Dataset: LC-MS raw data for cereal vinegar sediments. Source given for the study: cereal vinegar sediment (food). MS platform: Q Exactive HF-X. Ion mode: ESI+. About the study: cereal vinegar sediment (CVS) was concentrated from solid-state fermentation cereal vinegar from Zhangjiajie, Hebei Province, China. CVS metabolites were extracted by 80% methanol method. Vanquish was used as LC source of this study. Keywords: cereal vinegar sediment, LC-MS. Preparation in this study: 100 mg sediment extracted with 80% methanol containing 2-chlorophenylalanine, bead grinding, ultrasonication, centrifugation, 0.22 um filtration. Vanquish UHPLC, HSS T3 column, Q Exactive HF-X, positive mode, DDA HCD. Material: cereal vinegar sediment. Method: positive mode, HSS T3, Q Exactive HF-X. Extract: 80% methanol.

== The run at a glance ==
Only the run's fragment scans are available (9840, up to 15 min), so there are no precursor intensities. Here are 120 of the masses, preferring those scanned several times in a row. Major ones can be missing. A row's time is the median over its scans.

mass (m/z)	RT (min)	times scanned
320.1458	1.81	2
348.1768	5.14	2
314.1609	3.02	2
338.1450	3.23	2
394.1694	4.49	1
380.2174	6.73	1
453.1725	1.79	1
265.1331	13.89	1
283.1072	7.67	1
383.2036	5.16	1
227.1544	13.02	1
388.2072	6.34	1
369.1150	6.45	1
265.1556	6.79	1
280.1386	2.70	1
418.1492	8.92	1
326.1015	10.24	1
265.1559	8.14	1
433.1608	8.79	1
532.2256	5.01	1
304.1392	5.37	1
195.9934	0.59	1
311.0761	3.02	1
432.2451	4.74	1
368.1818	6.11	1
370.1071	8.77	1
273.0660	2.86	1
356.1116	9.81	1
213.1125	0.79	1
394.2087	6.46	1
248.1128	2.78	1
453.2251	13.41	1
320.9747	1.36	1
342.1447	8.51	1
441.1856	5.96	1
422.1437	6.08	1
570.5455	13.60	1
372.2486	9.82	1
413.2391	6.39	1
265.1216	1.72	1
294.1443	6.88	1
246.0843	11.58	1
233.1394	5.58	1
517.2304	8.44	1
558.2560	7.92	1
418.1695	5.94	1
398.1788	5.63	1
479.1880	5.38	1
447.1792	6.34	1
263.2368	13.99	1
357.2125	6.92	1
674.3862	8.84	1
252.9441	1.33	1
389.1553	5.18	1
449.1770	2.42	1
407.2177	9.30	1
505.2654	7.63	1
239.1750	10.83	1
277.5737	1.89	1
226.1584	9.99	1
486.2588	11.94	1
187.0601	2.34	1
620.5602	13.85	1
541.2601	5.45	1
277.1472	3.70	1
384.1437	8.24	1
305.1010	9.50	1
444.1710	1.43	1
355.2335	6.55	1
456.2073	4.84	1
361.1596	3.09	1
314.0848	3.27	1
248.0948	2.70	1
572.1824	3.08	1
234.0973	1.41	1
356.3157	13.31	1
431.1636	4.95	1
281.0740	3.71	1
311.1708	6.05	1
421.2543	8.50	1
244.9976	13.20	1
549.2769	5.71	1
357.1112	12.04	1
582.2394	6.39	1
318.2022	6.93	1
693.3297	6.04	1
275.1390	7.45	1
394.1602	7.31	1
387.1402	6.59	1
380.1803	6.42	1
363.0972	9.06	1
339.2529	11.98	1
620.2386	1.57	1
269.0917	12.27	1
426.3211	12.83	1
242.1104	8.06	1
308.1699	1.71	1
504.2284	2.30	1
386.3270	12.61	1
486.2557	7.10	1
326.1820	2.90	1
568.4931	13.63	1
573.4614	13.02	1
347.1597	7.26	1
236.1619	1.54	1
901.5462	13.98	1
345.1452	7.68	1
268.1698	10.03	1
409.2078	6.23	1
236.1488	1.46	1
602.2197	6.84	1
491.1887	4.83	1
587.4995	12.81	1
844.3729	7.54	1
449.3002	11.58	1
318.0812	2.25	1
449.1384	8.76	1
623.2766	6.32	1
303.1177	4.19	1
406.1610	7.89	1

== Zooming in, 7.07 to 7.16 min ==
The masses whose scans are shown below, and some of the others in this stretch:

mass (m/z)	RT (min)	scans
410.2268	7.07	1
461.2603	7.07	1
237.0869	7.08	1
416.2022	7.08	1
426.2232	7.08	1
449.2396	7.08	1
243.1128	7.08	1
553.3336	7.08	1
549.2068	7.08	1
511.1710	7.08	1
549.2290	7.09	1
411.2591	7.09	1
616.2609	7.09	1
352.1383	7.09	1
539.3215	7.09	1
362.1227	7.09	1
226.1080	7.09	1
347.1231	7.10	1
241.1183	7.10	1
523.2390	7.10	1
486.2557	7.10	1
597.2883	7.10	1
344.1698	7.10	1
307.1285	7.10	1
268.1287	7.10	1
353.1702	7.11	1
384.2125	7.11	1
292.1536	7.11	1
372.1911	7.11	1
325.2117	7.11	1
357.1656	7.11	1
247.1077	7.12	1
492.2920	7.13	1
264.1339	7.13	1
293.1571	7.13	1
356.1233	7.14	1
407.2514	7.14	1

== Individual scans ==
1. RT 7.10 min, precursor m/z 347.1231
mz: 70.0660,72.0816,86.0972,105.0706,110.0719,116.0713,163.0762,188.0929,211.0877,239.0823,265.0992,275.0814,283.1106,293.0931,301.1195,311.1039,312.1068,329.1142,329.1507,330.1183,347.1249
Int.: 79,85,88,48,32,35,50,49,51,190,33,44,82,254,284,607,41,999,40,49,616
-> Ion C17H19N2O6+, likely [M+H]+ of C17H18N2O6; structure open. Class: Harmala alkaloids.
Candidates for C17H18N2O6 [M+H]+, with the chance of each: O=C(O)c1cc2c([nH]c3ccccc32)c(C(O)CC(O)C(O)CO)n1 (in silico): 13%; O=C(O)C(O)CC(O)C(O)C(O)c1nccc2c1[nH]c1ccccc12 (in silico): 4%; none of these: 83%
Peak assignments: 347.1249 C17H19N2O6+ (precursor); 329.1142 C17H17N2O5+ (H2O lost); 311.1039 C17H15N2O4+ (2 H2O lost); 301.1195 C16H17N2O4+ (CH2O2 lost); 293.0931 C17H13N2O3+ (3 H2O lost); 239.0823 C14H11N2O2+; 211.0877 C13H11N2O+; 188.0929 C8H14NO4+; 163.0762 C10H11O2+; 105.0706 C8H9+; 86.0972 C5H12N+; 72.0816 C4H10N+; 70.0660 C4H8N+

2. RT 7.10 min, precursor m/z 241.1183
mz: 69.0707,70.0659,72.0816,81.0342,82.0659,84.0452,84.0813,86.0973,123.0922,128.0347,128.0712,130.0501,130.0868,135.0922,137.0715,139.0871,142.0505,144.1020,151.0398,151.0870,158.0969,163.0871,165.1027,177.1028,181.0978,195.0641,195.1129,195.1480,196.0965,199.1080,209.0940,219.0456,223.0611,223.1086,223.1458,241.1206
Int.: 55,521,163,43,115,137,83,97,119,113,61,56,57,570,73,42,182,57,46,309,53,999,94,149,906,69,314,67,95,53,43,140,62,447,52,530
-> Ion C11H17N2O4+, likely [M+H]+ of C11H16N2O4; structure open.
Peak assignments: 241.1206 C11H17N2O4+ (precursor); 223.1086 C11H15N2O3+ (H2O lost); 209.0940 C10H13N2O3+ (CH4O lost); 199.1080 C9H15N2O3+ (C2H2O lost); 195.1129 C10H15N2O2+ (CH2O2 lost); 181.0978 C9H13N2O2+ (C2H4O2 lost); 177.1028 C10H13N2O+ (CH2O2 + H2O lost); 165.1027 C9H13N2O+ (C2H4O3 lost); 163.0871 C9H11N2O+ (C2H6O3 lost); 151.0870 C8H11N2O+ (C3H6O3 lost); 151.0398 C8H7O3+ (C3H10N2O lost); 144.1020 C7H14NO2+ (C4H3NO2 lost); 142.0505 C6H8NO3+ (C5H9NO lost); 139.0871 C7H11N2O+; 137.0715 C7H9N2O+; 135.0922 C8H11N2+; 130.0868 C6H12NO2+; 130.0501 C5H8NO3+; 128.0712 C6H10NO2+; 128.0347 C5H6NO3+; 123.0922 C7H11N2+; 86.0973 C5H12N+; 84.0813 C5H10N+; 84.0452 C4H6NO+; 82.0659 C5H8N+; 81.0342 C5H5O+; 72.0816 C4H10N+; 70.0659 C4H8N+; 69.0707 C5H9+

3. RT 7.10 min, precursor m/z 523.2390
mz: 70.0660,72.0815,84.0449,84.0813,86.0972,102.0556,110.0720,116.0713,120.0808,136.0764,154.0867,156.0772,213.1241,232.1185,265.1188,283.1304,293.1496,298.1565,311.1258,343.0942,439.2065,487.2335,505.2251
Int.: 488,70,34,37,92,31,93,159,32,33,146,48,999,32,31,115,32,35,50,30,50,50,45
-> By mass alone: 154.0867 C8H12NO2+, 116.0713 C5H10NO2+, 110.0720 C5H8N3+, 86.0972 C5H12N+, 72.0815 C4H10N+, 70.0660 C4H8N+. Ranked ion formulas (unconfirmed): C24H35N4O9+, score 0.17. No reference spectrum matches.

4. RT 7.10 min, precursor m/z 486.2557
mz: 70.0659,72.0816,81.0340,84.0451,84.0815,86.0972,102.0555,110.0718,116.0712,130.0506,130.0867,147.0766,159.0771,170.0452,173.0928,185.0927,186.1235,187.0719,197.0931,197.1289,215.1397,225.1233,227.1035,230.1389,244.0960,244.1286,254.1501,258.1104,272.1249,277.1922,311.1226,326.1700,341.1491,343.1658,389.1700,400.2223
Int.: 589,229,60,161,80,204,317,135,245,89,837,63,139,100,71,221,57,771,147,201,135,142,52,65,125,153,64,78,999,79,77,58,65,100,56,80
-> Tentative composition C21H36N5O8+. This ion alone may not settle the call.
Peak assignments: 343.1658 C19H23N2O4+; 277.1922 C16H25N2O2+; 272.1249 C11H18N3O5+; 258.1104 C10H16N3O5+; 254.1501 C12H20N3O3+; 230.1389 C11H20NO4+; 227.1035 C10H15N2O4+; 225.1233 C9H15N5O2+•; 215.1397 C10H19N2O3+; 197.1289 C10H17N2O2+; 197.0931 C9H13N2O3+; 187.0719 C7H11N2O4+; 185.0927 C8H13N2O3+; 173.0928 C7H13N2O3+; 170.0452 C7H8NO4+; 159.0771 C6H11N2O3+; 147.0766 C5H11N2O3+; 130.0867 C6H12NO2+; 130.0506 C5H8NO3+; 116.0712 C5H10NO2+; 110.0718 C5H8N3+; 102.0555 C4H8NO2+; 86.0972 C5H12N+; 84.0815 C5H10N+; 84.0451 C4H6NO+; 81.0340 C5H5O+; 72.0816 C4H10N+; 70.0659 C4H8N+

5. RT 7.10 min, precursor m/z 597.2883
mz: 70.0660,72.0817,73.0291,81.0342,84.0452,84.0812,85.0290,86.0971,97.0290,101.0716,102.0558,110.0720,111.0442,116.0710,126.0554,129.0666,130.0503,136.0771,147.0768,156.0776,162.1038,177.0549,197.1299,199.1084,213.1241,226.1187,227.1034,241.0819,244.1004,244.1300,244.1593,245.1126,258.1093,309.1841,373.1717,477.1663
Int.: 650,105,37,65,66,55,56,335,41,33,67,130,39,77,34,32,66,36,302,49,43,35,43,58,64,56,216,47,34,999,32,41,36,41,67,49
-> By mass alone: 147.0768 C5H11N2O3+, 130.0503 C5H8NO3+, 116.0710 C5H10NO2+, 110.0720 C5H8N3+, 102.0558 C4H8NO2+, 86.0971 C5H12N+, 85.0290 C4H5O2+, 84.0812 C5H10N+, 84.0452 C4H6NO+, 81.0342 C5H5O+, 70.0660 C4H8N+. No confident formula. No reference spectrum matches.

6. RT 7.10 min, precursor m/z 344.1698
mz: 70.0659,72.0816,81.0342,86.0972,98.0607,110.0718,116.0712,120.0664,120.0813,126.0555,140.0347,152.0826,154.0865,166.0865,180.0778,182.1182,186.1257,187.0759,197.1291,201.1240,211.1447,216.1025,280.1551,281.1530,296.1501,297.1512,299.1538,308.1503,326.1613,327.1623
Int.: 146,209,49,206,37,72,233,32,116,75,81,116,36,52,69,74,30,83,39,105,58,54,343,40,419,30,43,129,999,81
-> Tentative composition C16H26NO7+. This ion alone may not settle the call.
Peak assignments: 326.1613 C16H24NO6+ (H2O lost); 308.1503 C16H22NO5+ (2 H2O lost); 296.1501 C15H22NO5+ (CH4O2 lost); 280.1551 C15H22NO4+ (CH2O2 + H2O lost); 216.1025 C13H14NO2+; 187.0759 C12H11O2+; 182.1182 C10H16NO2+; 166.0865 C9H12NO2+; 140.0347 C6H6NO3+; 126.0555 C6H8NO2+; 120.0813 C8H10N+; 116.0712 C5H10NO2+; 86.0972 C5H12N+; 81.0342 C5H5O+; 72.0816 C4H10N+; 70.0659 C4H8N+

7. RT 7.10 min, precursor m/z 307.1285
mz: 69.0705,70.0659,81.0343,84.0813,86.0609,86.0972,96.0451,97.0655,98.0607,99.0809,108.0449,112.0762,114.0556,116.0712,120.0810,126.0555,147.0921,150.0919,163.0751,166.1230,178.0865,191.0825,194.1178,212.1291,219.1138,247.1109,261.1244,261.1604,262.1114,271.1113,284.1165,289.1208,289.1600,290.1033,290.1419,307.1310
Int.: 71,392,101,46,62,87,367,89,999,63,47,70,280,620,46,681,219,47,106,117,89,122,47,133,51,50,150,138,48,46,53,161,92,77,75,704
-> The ion is C15H19N2O5+.
Peak assignments: 307.1310 C15H19N2O5+ (precursor); 290.1033 C15H16NO5+ (NH3 lost); 261.1244 C14H17N2O3+ (CH2O2 lost); 219.1138 C12H15N2O2+ (C3H4O3 lost); 194.1178 C11H16NO2+; 191.0825 C10H11N2O2+; 178.0865 C10H12NO2+; 166.1230 C10H16NO+; 150.0919 C9H12NO+; 147.0921 C9H11N2+; 126.0555 C6H8NO2+; 120.0810 C8H10N+; 116.0712 C5H10NO2+; 114.0556 C5H8NO2+; 112.0762 C6H10NO+; 108.0449 C6H6NO+; 99.0809 C6H11O+; 98.0607 C5H8NO+; 97.0655 C6H9O+; 96.0451 C5H6NO+; 86.0972 C5H12N+; 86.0609 C4H8NO+; 84.0813 C5H10N+; 81.0343 C5H5O+; 70.0659 C4H8N+; 69.0705 C5H9+

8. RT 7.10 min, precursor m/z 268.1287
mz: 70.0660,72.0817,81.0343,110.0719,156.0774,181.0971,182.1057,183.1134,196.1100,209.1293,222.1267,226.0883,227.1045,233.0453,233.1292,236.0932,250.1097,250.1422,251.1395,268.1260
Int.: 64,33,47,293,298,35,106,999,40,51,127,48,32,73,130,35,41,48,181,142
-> Ranked ion formulas (unconfirmed): C12H18N3O4+, score 0.90. The first would be C12H17N3O4 as [M+H]+. Under C12H18N3O4+: fragment formulas: 209.1293 C11H17N2O2+, 183.1134 C9H15N2O2+, 156.0774 C6H10N3O2+, 110.0719 C5H8N3+, 81.0343 C5H5O+, 70.0660 C4H8N+. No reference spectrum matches.

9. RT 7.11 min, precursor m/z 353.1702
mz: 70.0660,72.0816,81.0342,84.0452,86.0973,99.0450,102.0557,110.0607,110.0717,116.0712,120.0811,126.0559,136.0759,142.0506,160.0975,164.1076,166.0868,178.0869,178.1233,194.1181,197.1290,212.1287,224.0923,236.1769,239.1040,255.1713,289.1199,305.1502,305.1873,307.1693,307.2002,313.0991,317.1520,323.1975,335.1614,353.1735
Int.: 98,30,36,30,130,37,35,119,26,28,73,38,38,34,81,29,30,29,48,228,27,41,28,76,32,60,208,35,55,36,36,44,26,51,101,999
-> Tentative composition C17H25N2O6+.
Peak assignments: 353.1735 C17H25N2O6+ (precursor); 335.1614 C17H23N2O5+ (H2O lost); 317.1520 C17H21N2O4+ (2 H2O lost); 305.1502 C16H21N2O4+ (CH4O2 lost); 289.1199 C15H17N2O4+; 255.1713 C13H23N2O3+ (C4H2O3 lost); 239.1040 C11H15N2O4+; 224.0923 C11H14NO4+; 212.1287 C11H18NO3+; 197.1290 C10H17N2O2+; 194.1181 C11H16NO2+; 178.1233 C11H16NO+; 178.0869 C10H12NO2+; 166.0868 C9H12NO2+; 164.1076 C10H14NO+; 160.0975 C7H14NO3+; 142.0506 C6H8NO3+; 136.0759 C8H10NO+; 126.0559 C6H8NO2+; 120.0811 C8H10N+; 116.0712 C5H10NO2+; 110.0607 C6H8NO+; 102.0557 C4H8NO2+; 99.0450 C5H7O2+; 86.0973 C5H12N+; 84.0452 C4H6NO+; 81.0342 C5H5O+; 72.0816 C4H10N+; 70.0660 C4H8N+

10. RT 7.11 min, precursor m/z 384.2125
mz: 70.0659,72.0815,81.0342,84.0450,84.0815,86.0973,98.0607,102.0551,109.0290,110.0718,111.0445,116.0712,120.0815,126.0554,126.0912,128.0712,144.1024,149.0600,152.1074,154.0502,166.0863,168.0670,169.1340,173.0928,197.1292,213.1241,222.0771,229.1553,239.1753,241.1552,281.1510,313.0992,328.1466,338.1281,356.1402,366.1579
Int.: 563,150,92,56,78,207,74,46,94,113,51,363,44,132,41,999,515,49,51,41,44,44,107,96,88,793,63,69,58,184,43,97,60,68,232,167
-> Ion C18H30N3O6+, likely [M+H]+ of C18H29N3O6; structure open.
Candidates for C18H29N3O6 [M+H]+, with the chance of each: CC(O)C(=O)NC(C(=O)N1CCCC1C(=O)N1CCCC1C(=O)O)C(C)C (in silico): 10%; none of these: 90%
Peak assignments: 281.1510 C14H21N2O4+; 241.1552 C12H21N2O3+; 229.1553 C11H21N2O3+; 222.0771 C11H12NO4+; 213.1241 C10H17N2O3+; 197.1292 C10H17N2O2+; 173.0928 C7H13N2O3+; 169.1340 C9H17N2O+; 168.0670 C8H10NO3+; 166.0863 C9H12NO2+; 154.0502 C7H8NO3+; 152.1074 C9H14NO+; 149.0600 C9H9O2+; 144.1024 C7H14NO2+; 128.0712 C6H10NO2+; 126.0912 C7H12NO+; 126.0554 C6H8NO2+; 120.0815 C8H10N+; 116.0712 C5H10NO2+; 111.0445 C6H7O2+; 110.0718 C5H8N3+; 109.0290 C6H5O2+; 102.0551 C4H8NO2+; 98.0607 C5H8NO+; 86.0973 C5H12N+; 84.0815 C5H10N+; 84.0450 C4H6NO+; 81.0342 C5H5O+; 72.0815 C4H10N+; 70.0659 C4H8N+

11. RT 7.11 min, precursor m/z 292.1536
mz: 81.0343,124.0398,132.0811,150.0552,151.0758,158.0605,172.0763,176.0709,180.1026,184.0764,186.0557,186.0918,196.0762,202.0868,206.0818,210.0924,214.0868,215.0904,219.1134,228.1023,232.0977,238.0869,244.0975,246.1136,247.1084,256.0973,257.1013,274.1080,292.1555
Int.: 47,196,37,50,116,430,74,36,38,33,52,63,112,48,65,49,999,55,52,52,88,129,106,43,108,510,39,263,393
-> By mass alone: 150.0552 C8H8NO2+, 124.0398 C6H6NO2+. No confident formula. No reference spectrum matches.

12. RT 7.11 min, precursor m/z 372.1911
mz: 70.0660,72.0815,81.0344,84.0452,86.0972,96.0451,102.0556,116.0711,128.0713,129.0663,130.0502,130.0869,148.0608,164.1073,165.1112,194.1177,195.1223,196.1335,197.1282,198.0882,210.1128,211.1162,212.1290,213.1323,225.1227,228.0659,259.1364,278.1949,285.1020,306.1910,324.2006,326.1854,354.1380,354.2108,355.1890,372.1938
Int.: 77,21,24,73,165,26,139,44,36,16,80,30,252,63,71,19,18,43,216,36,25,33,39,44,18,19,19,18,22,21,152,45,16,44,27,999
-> By mass alone: 164.1073 C10H14NO+, 130.0869 C6H12NO2+, 130.0502 C5H8NO3+, 129.0663 C5H9N2O2+, 128.0713 C6H10NO2+, 116.0711 C5H10NO2+, 102.0556 C4H8NO2+, 96.0451 C5H6NO+, 86.0972 C5H12N+, 84.0452 C4H6NO+, 72.0815 C4H10N+, 70.0660 C4H8N+. No confident formula. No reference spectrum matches.

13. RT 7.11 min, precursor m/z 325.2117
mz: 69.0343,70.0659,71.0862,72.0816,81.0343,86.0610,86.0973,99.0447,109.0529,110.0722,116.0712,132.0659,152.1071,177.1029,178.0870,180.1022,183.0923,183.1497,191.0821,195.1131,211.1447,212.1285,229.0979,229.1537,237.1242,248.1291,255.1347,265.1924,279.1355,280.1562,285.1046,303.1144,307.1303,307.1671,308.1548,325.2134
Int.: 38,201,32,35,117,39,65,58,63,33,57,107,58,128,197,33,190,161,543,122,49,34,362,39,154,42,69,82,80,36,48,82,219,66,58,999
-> Tentative composition C17H29N2O4+. This ion alone may not settle the call.
Peak assignments: 325.2134 C17H29N2O4+ (precursor); 280.1562 C15H22NO4+ (C2H7N lost); 265.1924 C15H25N2O2+ (C2H4O2 lost); 255.1347 C12H19N2O4+ (C5H10 lost); 248.1291 C14H18NO3+; 237.1242 C12H17N2O3+ (C5H12O lost); 212.1285 C11H18NO3+; 211.1447 C11H19N2O2+; 195.1131 C10H15N2O2+; 183.1497 C10H19N2O+; 180.1022 C10H14NO2+; 178.0870 C10H12NO2+; 177.1029 C10H13N2O+; 152.1071 C9H14NO+; 132.0659 C5H10NO3+; 116.0712 C5H10NO2+; 109.0529 C6H7NO+•; 99.0447 C5H7O2+; 86.0973 C5H12N+; 86.0610 C4H8NO+; 81.0343 C5H5O+; 72.0816 C4H10N+; 71.0862 C5H11+; 70.0659 C4H8N+; 69.0343 C4H5O+

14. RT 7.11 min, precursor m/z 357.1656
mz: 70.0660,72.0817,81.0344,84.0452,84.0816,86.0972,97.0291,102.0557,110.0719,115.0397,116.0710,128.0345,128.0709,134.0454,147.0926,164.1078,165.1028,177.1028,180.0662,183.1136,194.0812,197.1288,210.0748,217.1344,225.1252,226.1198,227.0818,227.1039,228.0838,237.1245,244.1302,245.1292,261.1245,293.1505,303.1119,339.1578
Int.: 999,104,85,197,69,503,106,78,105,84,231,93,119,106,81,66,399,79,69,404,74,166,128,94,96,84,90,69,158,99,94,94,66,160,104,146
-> Tentative composition C16H25N2O7+. This ion alone may not settle the call.
Peak assignments: 303.1119 C16H17NO5+•; 293.1505 C15H21N2O4+ (CH2O2 + H2O lost); 261.1245 C14H17N2O3+; 245.1292 C14H17N2O2+; 237.1245 C12H17N2O3+; 227.1039 C10H15N2O4+; 227.0818 C13H11N2O2+; 225.1252 C11H17N2O3+; 217.1344 C13H17N2O+; 197.1288 C10H17N2O2+; 194.0812 C10H12NO3+; 183.1136 C9H15N2O2+; 180.0662 C9H10NO3+; 177.1028 C10H13N2O+; 165.1028 C9H13N2O+; 164.1078 C10H14NO+; 147.0926 C9H11N2+; 134.0454 C4H8NO4+; 128.0709 C6H10NO2+; 128.0345 C5H6NO3+; 116.0710 C5H10NO2+; 115.0397 C5H7O3+; 102.0557 C4H8NO2+; 97.0291 C5H5O2+; 86.0972 C5H12N+; 84.0816 C5H10N+; 84.0452 C4H6NO+; 81.0344 C5H5O+; 72.0817 C4H10N+; 70.0660 C4H8N+

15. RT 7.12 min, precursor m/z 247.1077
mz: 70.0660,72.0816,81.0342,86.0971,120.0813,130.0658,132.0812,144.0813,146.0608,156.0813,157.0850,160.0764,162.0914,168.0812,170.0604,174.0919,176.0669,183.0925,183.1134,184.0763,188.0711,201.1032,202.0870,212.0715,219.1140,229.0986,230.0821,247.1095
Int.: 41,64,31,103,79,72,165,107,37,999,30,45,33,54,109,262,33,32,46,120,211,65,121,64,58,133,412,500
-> The ion is C13H15N2O3+.
Peak assignments: 247.1095 C13H15N2O3+ (precursor); 230.0821 C13H12NO3+ (NH3 lost); 229.0986 C13H13N2O2+ (H2O lost); 219.1140 C12H15N2O2+ (CO lost); 212.0715 C13H10NO2+ (H2O + NH3 lost); 202.0870 C12H12NO2+ (CH3NO lost); 201.1032 C12H13N2O+ (CH2O2 lost); 188.0711 C11H10NO2+ (C2H5NO lost); 184.0763 C12H10NO+ (CH5NO2 lost); 174.0919 C11H12NO+ (C2H3NO2 lost); 170.0604 C11H8NO+ (C2H7NO2 lost); 168.0812 C12H10N+ (CH5NO3 lost); 160.0764 C10H10NO+ (C3H5NO2 lost); 156.0813 C11H10N+ (C2H5NO3 lost); 144.0813 C10H10N+; 132.0812 C9H10N+; 130.0658 C9H8N+; 120.0813 C8H10N+; 72.0816 C4H10N+; 70.0660 C4H8N+

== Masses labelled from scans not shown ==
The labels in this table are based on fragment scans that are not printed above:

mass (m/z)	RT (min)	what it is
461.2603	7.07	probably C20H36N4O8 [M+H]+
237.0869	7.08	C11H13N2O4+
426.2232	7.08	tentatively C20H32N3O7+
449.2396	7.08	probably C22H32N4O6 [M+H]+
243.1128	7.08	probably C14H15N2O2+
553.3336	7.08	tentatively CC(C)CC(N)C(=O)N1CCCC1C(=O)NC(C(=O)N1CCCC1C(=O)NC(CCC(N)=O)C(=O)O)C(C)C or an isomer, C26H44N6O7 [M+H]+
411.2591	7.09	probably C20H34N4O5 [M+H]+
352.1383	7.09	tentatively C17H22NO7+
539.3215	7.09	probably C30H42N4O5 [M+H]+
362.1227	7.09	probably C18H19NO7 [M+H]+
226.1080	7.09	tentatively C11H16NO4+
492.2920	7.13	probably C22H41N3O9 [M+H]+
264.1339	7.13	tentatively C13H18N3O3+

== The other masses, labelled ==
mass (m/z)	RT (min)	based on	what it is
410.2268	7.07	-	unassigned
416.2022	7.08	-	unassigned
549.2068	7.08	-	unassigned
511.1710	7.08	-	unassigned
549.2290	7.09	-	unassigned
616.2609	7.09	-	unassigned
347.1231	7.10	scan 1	probably C17H18N2O6 [M+H]+
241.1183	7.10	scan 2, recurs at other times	probably C11H16N2O4 [M+H]+ (perhaps background, or a peak's tail)
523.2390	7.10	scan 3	unassigned
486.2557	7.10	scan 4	tentatively C21H36N5O8+
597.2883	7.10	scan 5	unassigned
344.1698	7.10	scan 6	tentatively C16H26NO7+
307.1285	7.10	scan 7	C15H19N2O5+
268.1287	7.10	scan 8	unassigned
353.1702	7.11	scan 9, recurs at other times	tentatively C17H25N2O6+ (perhaps background, or a peak's tail)
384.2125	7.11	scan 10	probably C18H29N3O6 [M+H]+
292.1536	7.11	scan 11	unassigned
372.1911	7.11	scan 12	unassigned
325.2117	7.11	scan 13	tentatively C17H29N2O4+
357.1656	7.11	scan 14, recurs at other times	tentatively C16H25N2O7+ (perhaps background, or a peak's tail)
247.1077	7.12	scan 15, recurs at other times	C13H15N2O3+ (perhaps background, or a peak's tail)
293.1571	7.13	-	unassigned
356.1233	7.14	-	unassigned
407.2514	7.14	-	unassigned